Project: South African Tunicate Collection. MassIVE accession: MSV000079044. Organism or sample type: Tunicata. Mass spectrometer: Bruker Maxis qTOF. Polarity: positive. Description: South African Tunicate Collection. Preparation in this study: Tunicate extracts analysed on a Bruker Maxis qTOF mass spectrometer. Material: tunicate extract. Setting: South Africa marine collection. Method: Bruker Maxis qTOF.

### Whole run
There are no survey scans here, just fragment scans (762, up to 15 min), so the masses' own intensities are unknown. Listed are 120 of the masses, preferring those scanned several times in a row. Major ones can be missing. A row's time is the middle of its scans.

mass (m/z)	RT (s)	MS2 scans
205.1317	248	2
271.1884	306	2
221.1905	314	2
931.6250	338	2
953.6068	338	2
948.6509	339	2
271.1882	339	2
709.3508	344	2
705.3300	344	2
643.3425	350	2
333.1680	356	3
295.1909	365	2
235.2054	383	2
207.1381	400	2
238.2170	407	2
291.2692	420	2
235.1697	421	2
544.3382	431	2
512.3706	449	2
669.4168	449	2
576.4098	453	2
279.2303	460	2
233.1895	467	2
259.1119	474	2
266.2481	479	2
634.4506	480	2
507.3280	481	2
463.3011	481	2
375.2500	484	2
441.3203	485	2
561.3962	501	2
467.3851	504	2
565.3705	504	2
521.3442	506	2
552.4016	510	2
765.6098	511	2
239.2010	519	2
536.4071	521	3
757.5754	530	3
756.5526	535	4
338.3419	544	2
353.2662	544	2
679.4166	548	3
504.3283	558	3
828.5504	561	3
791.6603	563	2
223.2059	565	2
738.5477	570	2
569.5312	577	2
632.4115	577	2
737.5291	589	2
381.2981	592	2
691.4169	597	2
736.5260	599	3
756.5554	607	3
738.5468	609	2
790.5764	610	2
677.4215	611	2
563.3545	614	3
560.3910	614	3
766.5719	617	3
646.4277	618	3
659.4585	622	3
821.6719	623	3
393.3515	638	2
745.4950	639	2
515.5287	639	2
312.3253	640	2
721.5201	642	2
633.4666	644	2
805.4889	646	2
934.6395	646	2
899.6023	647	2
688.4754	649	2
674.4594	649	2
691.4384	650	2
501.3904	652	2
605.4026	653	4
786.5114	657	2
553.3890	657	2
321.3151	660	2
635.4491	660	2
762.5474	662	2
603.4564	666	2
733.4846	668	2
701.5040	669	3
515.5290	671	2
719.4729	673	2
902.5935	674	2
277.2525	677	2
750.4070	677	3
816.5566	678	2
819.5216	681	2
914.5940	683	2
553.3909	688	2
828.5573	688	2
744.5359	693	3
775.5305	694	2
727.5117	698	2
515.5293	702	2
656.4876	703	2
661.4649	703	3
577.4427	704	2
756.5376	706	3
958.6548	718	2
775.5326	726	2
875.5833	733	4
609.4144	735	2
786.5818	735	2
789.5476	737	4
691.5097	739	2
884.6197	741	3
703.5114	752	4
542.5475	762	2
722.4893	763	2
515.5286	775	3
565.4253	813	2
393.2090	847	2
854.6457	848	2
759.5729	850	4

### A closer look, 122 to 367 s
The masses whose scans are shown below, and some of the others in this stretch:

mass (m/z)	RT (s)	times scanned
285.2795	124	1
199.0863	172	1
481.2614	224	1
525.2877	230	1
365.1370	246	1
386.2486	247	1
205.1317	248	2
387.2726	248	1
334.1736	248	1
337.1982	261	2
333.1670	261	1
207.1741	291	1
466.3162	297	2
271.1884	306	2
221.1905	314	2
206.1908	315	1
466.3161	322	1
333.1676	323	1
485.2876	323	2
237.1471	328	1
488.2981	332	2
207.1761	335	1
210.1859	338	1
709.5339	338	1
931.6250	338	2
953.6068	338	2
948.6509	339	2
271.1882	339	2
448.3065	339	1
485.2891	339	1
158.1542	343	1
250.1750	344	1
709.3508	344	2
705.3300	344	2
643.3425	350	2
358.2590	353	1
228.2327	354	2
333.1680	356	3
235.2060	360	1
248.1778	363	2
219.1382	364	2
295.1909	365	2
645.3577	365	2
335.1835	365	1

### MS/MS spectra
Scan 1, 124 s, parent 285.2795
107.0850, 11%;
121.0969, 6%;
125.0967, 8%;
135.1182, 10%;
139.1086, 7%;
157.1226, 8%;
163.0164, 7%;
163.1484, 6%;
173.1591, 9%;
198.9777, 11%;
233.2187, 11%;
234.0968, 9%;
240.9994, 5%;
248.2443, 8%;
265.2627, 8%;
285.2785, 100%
Tentative composition C18H37O2+. A better scan would help confirm this.

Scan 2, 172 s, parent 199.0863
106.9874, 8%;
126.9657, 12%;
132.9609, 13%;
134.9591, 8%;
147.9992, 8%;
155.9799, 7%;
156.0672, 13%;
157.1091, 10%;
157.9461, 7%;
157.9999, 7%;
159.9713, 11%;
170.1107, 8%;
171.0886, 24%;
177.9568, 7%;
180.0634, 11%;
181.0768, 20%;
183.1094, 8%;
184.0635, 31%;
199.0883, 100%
Ion C12H11N2O+, likely [M+H]+ of C12H10N2O; structure open.

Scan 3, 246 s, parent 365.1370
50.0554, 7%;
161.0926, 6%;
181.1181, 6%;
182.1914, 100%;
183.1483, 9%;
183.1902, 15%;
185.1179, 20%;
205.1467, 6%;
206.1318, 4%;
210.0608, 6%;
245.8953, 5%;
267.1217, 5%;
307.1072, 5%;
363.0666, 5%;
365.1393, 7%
Candidate ion formulas, none certain: C14H25N2O7S+ 0.09.

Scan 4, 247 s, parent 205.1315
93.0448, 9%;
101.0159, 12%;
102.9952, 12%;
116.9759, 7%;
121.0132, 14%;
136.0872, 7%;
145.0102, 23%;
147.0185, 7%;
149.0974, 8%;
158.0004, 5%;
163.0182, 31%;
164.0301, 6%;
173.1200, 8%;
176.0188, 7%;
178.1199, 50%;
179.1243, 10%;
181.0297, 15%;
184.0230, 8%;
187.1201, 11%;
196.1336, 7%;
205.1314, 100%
Tentative composition C10H18N2NaO+. This ion alone may not settle the call.

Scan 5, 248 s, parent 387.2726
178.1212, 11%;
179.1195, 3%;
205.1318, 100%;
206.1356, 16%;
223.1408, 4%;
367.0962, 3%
Ion formula C20H36N4NaO2+; adduct and structure open. (p = 0.98).
Peak formulas, by exact mass: 178.1212 = C9H17NNaO+; 205.1318 = C10H18N2NaO+ loss of C10H18N2O

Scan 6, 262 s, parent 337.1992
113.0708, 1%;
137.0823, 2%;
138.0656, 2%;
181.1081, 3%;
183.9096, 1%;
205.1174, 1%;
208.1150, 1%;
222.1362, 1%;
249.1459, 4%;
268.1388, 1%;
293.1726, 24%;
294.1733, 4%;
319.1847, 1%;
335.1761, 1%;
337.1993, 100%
[M+H]+ of C15H24N6O3, probably C1CN(c2nc(N3CCOCC3)nc(N3CCOCC3)n2)CCO1. (p = 0.74).
Chance of each structure for C15H24N6O3 [M+H]+: C1CN(c2nc(N3CCOCC3)nc(N3CCOCC3)n2)CCO1 (0.74); 4-(3,5-dimorpholin-4-yl-1,2,4-triazin-6-yl)morpholine, C1CN(c2nnc(N3CCOCC3)c(N3CCOCC3)n2)CCO1 (0.04); other (0.22)
Peak formulas, by exact mass: 137.0823 = C6H9N4+; 138.0656 = C6H8N3O+ loss of C9H17N3O2; 181.1081 = C8H13N4O+ loss of C7H12N2O2; 249.1459 = C11H17N6O+ loss of C4H8O2; 293.1726 = C13H21N6O2+ loss of C2H4O; 337.1993 = precursor

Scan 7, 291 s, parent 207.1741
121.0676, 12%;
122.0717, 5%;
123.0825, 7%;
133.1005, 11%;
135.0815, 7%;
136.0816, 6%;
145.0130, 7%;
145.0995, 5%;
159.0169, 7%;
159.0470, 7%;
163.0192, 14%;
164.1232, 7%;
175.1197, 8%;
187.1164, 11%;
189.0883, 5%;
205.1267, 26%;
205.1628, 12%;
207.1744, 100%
Tentative composition C14H23O+. A better scan would help confirm this.

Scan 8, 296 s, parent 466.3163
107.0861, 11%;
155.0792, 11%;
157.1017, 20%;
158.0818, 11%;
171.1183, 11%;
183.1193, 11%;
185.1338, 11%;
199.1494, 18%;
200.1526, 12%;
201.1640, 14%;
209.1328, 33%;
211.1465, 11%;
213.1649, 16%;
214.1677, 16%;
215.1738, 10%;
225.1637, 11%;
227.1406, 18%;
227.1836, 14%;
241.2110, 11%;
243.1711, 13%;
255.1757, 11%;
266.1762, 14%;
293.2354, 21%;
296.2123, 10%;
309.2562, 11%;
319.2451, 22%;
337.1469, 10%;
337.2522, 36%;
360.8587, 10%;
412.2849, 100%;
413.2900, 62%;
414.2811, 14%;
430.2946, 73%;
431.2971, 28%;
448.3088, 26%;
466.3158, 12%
Tentative: glycocholic acid (C26H43NO6, [M+H]+), CC(CCC(O)=NCC(=O)O)C1CCC2C3C(O)CC4CC(O)CCC4(C)C3CC(O)C12C, or a close isomer.
Peak formulas, by exact mass: 157.1017 = C12H13+; 158.0818 = C7H12NO3+; 171.1183 = C13H15+; 185.1338 = C14H17+; 199.1494 = C15H19+; 201.1640 = C15H21+; 209.1328 = C16H17+; 213.1649 = C16H21+; 225.1637 = C17H21+; 255.1757 = C18H23O+; 319.2451 = C24H31+; 337.2522 = C24H33O+; 412.2849 = C26H38NO3+ loss of 3 H2O; 413.2900 = C23H41O6+ loss of C3H3N; 430.2946 = C26H40NO4+ loss of 2 H2O; 448.3088 = C26H42NO5+ loss of H2O; 466.3158 = precursor

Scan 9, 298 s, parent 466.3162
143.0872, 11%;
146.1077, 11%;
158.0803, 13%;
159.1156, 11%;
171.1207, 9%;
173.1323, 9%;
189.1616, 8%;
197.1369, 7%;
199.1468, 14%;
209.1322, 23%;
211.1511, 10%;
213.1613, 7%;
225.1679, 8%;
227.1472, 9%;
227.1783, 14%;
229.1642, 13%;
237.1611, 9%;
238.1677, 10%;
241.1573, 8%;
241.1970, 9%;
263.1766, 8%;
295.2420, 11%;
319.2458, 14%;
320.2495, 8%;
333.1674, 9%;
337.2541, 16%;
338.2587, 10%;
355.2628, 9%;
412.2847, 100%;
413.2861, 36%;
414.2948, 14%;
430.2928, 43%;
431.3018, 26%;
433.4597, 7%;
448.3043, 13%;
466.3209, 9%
[M+H]+ of C26H43NO6, probably glycocholic acid, CC(CCC(=O)NCC(=O)O)C1CCC2C3C(O)CC4CC(O)CCC4(C)C3CC(O)C12C. (p = 0.87).
Chance of each structure for C26H43NO6 [M+H]+: glycocholic acid, CC(CCC(=O)NCC(=O)O)C1CCC2C3C(O)CC4CC(O)CCC4(C)C3CC(O)C12C (0.87); other (0.13)
Peak formulas, by exact mass: 143.0872 = C11H11+; 158.0803 = C7H12NO3+ from *C(C)CCC(=O)NCC(=O)O; 173.1323 = C13H17+; 209.1322 = C16H17+; 227.1783 = C17H23+; 241.1573 = C17H21O+; 241.1970 = C18H25+; 337.2541 = C24H33O+; 355.2628 = C24H35O2+; 412.2847 = C26H38NO3+ loss of 3 H2O; 430.2928 = C26H40NO4+ loss of 2 H2O; 448.3043 = C26H42NO5+ loss of H2O; 466.3209 = precursor

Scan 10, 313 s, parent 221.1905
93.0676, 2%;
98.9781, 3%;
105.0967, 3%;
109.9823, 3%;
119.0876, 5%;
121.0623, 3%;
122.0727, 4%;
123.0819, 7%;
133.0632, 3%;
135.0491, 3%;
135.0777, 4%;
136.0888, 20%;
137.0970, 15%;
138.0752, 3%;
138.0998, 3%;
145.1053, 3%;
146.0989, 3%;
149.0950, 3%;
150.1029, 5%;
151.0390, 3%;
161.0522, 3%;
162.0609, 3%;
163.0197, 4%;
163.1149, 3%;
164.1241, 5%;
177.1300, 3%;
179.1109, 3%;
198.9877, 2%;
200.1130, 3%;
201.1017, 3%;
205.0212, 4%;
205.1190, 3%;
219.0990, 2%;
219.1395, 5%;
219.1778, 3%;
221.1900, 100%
Ion formula C15H25O+; adduct and structure open.

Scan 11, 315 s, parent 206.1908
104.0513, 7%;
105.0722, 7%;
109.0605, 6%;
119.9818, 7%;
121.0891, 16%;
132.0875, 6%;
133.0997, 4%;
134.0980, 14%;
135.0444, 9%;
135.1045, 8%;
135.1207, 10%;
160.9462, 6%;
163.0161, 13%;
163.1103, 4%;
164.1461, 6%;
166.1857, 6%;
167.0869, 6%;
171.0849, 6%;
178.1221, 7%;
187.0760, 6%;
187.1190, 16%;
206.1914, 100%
Tentative composition C14H24N+. A better scan would help confirm this.

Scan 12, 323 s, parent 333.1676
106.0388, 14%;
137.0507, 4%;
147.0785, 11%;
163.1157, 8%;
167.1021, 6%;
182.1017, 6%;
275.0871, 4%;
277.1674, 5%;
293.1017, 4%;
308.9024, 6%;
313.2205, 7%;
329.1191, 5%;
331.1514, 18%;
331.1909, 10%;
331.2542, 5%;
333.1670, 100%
Tentative composition C17H26NaO5+. This ion alone may not settle the call.

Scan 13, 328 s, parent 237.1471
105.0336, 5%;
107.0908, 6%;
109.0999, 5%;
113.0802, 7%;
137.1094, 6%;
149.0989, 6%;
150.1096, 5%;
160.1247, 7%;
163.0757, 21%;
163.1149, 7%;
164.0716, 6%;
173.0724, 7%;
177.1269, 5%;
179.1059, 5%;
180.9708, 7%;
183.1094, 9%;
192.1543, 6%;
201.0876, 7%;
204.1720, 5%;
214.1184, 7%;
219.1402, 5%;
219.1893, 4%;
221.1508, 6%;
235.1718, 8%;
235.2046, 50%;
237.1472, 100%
Tentative composition C14H21O3+. This spectrum alone may not be enough to confirm it.

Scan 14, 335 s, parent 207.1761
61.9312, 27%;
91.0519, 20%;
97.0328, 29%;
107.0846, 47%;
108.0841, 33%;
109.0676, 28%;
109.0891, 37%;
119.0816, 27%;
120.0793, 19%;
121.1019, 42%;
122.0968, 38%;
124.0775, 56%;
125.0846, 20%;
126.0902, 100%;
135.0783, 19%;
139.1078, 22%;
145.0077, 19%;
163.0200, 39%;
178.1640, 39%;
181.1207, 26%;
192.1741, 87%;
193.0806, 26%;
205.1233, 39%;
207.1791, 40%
By mass alone: 121.1019 C9H13+.

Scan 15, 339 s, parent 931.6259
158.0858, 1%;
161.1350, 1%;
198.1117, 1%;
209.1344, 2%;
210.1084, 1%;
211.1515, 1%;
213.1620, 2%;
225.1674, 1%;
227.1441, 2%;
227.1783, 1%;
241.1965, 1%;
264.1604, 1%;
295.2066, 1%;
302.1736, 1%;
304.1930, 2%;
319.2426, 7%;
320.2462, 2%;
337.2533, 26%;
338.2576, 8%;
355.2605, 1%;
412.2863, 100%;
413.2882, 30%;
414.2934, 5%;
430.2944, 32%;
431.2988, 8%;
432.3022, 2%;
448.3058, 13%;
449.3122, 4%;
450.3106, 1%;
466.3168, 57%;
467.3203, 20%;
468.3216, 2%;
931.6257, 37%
Ion formula C52H87N2O12+; adduct and structure open. (p = 1.00).
Peak formulas, by exact mass: 319.2426 = C24H31+; 337.2533 = C24H33O+; 412.2863 = C26H38NO3+; 430.2944 = C26H40NO4+; 448.3058 = C26H42NO5+; 466.3168 = C26H44NO6+; 931.6257 = precursor

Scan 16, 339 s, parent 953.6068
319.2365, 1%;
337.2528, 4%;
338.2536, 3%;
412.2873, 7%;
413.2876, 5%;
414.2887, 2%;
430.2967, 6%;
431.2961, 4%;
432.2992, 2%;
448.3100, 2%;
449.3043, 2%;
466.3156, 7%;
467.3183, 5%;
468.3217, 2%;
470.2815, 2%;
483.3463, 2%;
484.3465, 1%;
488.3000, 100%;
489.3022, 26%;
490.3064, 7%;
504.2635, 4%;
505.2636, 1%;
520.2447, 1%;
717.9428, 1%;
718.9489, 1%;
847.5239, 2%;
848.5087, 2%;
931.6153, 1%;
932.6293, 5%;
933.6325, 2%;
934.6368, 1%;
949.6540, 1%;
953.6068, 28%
Ion formula C52H86N2NaO12+; adduct and structure open. (p = 1.00).
Peak formulas, by exact mass: 412.2873 = C26H38NO3+; 467.3183 = C30H43O4+; 953.6068 = precursor

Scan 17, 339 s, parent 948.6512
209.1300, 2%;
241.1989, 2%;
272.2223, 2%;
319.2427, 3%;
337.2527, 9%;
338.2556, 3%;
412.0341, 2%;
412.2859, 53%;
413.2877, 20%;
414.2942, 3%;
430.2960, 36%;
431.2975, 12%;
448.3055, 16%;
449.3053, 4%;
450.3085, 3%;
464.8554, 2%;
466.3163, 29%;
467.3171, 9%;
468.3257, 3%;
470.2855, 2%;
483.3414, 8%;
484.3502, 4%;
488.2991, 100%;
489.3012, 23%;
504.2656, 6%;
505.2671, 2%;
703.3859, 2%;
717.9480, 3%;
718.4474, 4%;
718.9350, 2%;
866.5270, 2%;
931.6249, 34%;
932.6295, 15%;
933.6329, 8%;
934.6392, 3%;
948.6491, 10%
[2M+NH4]+ of C26H43NO6; probably glycocholic acid, CC(CCC(=O)NCC(=O)O)C1CCC2C3C(O)CC4CC(O)CCC4(C)C3CC(O)C12C or a near isomer. This ion alone may not settle the call. (p = 0.83).
Peak formulas, by exact mass: 337.2527 = C24H33O+; 412.2859 = C26H38NO3+; 430.2960 = C26H40NO4+; 718.4474 = C35H64N3O12+; 931.6249 = C52H87N2O12+ loss of NH3; 948.6491 = precursor

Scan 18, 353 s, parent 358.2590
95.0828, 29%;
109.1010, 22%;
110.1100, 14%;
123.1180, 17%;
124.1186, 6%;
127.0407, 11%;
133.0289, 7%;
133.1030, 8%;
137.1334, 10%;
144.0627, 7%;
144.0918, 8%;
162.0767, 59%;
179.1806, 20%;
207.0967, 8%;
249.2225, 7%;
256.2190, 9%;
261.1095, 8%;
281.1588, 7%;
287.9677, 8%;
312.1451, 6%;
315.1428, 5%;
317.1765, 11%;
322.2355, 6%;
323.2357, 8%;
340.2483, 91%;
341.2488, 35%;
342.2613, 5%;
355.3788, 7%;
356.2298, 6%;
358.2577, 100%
Ion formula C19H36NO5+; adduct and structure open. (p = 0.97).
Peak formulas, by exact mass: 109.1010 = C8H13+; 123.1180 = C9H15+; 133.0289 = C8H5O2+; 137.1334 = C10H17+; 162.0767 = C6H12NO4+ loss of C13H24O; 179.1806 = C13H23+ loss of C6H13NO5; 249.2225 = C17H29O+ loss of C2H7NO4; 340.2483 = C19H34NO4+ loss of H2O; 358.2577 = precursor

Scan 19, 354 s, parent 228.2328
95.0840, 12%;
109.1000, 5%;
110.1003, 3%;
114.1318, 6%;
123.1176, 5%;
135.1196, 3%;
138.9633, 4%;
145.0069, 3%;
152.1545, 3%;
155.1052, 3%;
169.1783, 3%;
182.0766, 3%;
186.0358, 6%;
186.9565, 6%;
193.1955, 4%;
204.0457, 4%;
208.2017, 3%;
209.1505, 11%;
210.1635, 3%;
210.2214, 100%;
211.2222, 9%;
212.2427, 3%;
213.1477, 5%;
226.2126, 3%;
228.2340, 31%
Ion C14H30NO+, likely [M+H]+ of C14H29NO; structure open. (p = 0.75).
Peak formulas, by exact mass: 123.1176 = C9H15+; 210.2214 = C14H28N+ loss of H2O; 228.2340 = precursor

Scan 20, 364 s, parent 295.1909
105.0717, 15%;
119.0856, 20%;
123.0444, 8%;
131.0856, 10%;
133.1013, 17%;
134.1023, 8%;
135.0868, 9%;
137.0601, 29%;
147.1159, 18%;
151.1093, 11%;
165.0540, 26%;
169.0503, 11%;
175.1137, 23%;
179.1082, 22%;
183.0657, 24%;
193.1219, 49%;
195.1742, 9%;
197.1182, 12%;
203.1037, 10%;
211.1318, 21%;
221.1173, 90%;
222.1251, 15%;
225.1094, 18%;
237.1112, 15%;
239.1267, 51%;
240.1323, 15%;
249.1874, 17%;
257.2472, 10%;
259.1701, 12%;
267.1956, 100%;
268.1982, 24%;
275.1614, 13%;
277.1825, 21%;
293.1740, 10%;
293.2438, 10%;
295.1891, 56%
Ion C17H27O4+, likely [M+H]+ of C17H26O4; structure open. (p = 0.84).
Chance of each structure for C17H26O4 [M+H]+: CCCCCCC1=C(O)C(=O)C(CCCCC)=C(O)C1=O (in silico) (0.05); Embelin, CCCCCCCCCCCC1=C(O)C(=O)C=C(O)C1=O (0.05); other (0.90)
Peak formulas, by exact mass: 119.0856 = C9H11+ loss of C8H16O4; 123.0444 = C7H7O2+ loss of C10H20O2; 131.0856 = C10H11+ loss of C7H16O4; 133.1013 = C10H13+ loss of C7H14O4; 137.0601 = C8H9O2+ loss of C9H18O2; 147.1159 = C11H15+ loss of C6H12O4; 165.0540 = C9H9O3+ loss of C8H18O; 169.0503 = C8H9O4+ loss of C9H18; 179.1082 = C11H15O2+ loss of C6H12O2; 183.0657 = C9H11O4+ loss of C8H16; 193.1219 = C12H17O2+ loss of C5H10O2; 195.1742 = C13H23O+ loss of C4H4O3; 197.1182 = C11H17O3+ loss of C6H10O; 211.1318 = C12H19O3+ loss of C5H8O; 221.1173 = C13H17O3+ loss of C4H10O; 237.1112 = C13H17O4+ loss of C4H10; 239.1267 = C13H19O4+ loss of C4H8; 249.1874 = C16H25O2+ loss of CH2O2; 259.1701 = C17H23O2+ loss of 2 H2O; 267.1956 = C16H27O3+ loss of CO; 277.1825 = C17H25O3+ loss of H2O; 295.1891 = precursor

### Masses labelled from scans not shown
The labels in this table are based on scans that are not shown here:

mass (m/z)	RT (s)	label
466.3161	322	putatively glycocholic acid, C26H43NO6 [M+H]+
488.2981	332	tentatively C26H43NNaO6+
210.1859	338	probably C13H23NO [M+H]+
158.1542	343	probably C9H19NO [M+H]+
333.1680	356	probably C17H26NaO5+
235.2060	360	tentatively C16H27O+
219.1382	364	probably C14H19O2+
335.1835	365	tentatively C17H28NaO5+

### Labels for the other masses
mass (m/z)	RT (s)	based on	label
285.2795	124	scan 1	tentatively C18H37O2+
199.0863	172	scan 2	probably C12H10N2O [M+H]+
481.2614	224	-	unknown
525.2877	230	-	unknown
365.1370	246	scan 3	unknown
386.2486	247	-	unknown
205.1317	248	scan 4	tentatively C10H18N2NaO+
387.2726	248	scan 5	C20H36N4NaO2+
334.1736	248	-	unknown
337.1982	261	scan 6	likely C1CN(c2nc(N3CCOCC3)nc(N3CCOCC3)n2)CCO1, C15H24N6O3 [M+H]+, usually a lab contaminant
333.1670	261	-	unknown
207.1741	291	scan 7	tentatively C14H23O+
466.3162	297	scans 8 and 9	likely glycocholic acid, C26H43NO6 [M+H]+
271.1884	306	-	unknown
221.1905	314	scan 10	probably C15H25O+
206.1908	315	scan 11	tentatively C14H24N+
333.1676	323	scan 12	tentatively C17H26NaO5+
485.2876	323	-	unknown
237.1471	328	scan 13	tentatively C14H21O3+
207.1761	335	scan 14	unknown
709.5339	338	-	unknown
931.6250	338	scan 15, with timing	probably [2M+H]+ of the molecule that gives 948.6509 (likely glycocholic acid or an isomer)
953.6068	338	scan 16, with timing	probably [2M+Na]+ of the molecule that gives 948.6509 (likely glycocholic acid or an isomer)
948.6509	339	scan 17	likely glycocholic acid or an isomer, C26H43NO6 [2M+NH4]+
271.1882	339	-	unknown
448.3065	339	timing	probably [M+H-H2O]+ of the molecule that gives 948.6509 (likely glycocholic acid or an isomer)
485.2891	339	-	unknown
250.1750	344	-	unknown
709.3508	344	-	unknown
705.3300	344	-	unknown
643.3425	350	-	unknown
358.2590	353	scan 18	C19H36NO5+
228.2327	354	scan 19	probably C14H29NO [M+H]+
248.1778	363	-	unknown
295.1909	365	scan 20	probably C17H26O4 [M+H]+
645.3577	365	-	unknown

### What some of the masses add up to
- At 339 s, 4 masses probably come from one molecule, likely glycocholic acid or an isomer (C26H43NO6): 948.6509 [2M+NH4]+, 448.3065 [M+H-H2O]+, 931.6250 [2M+H]+ and 953.6068 [2M+Na]+.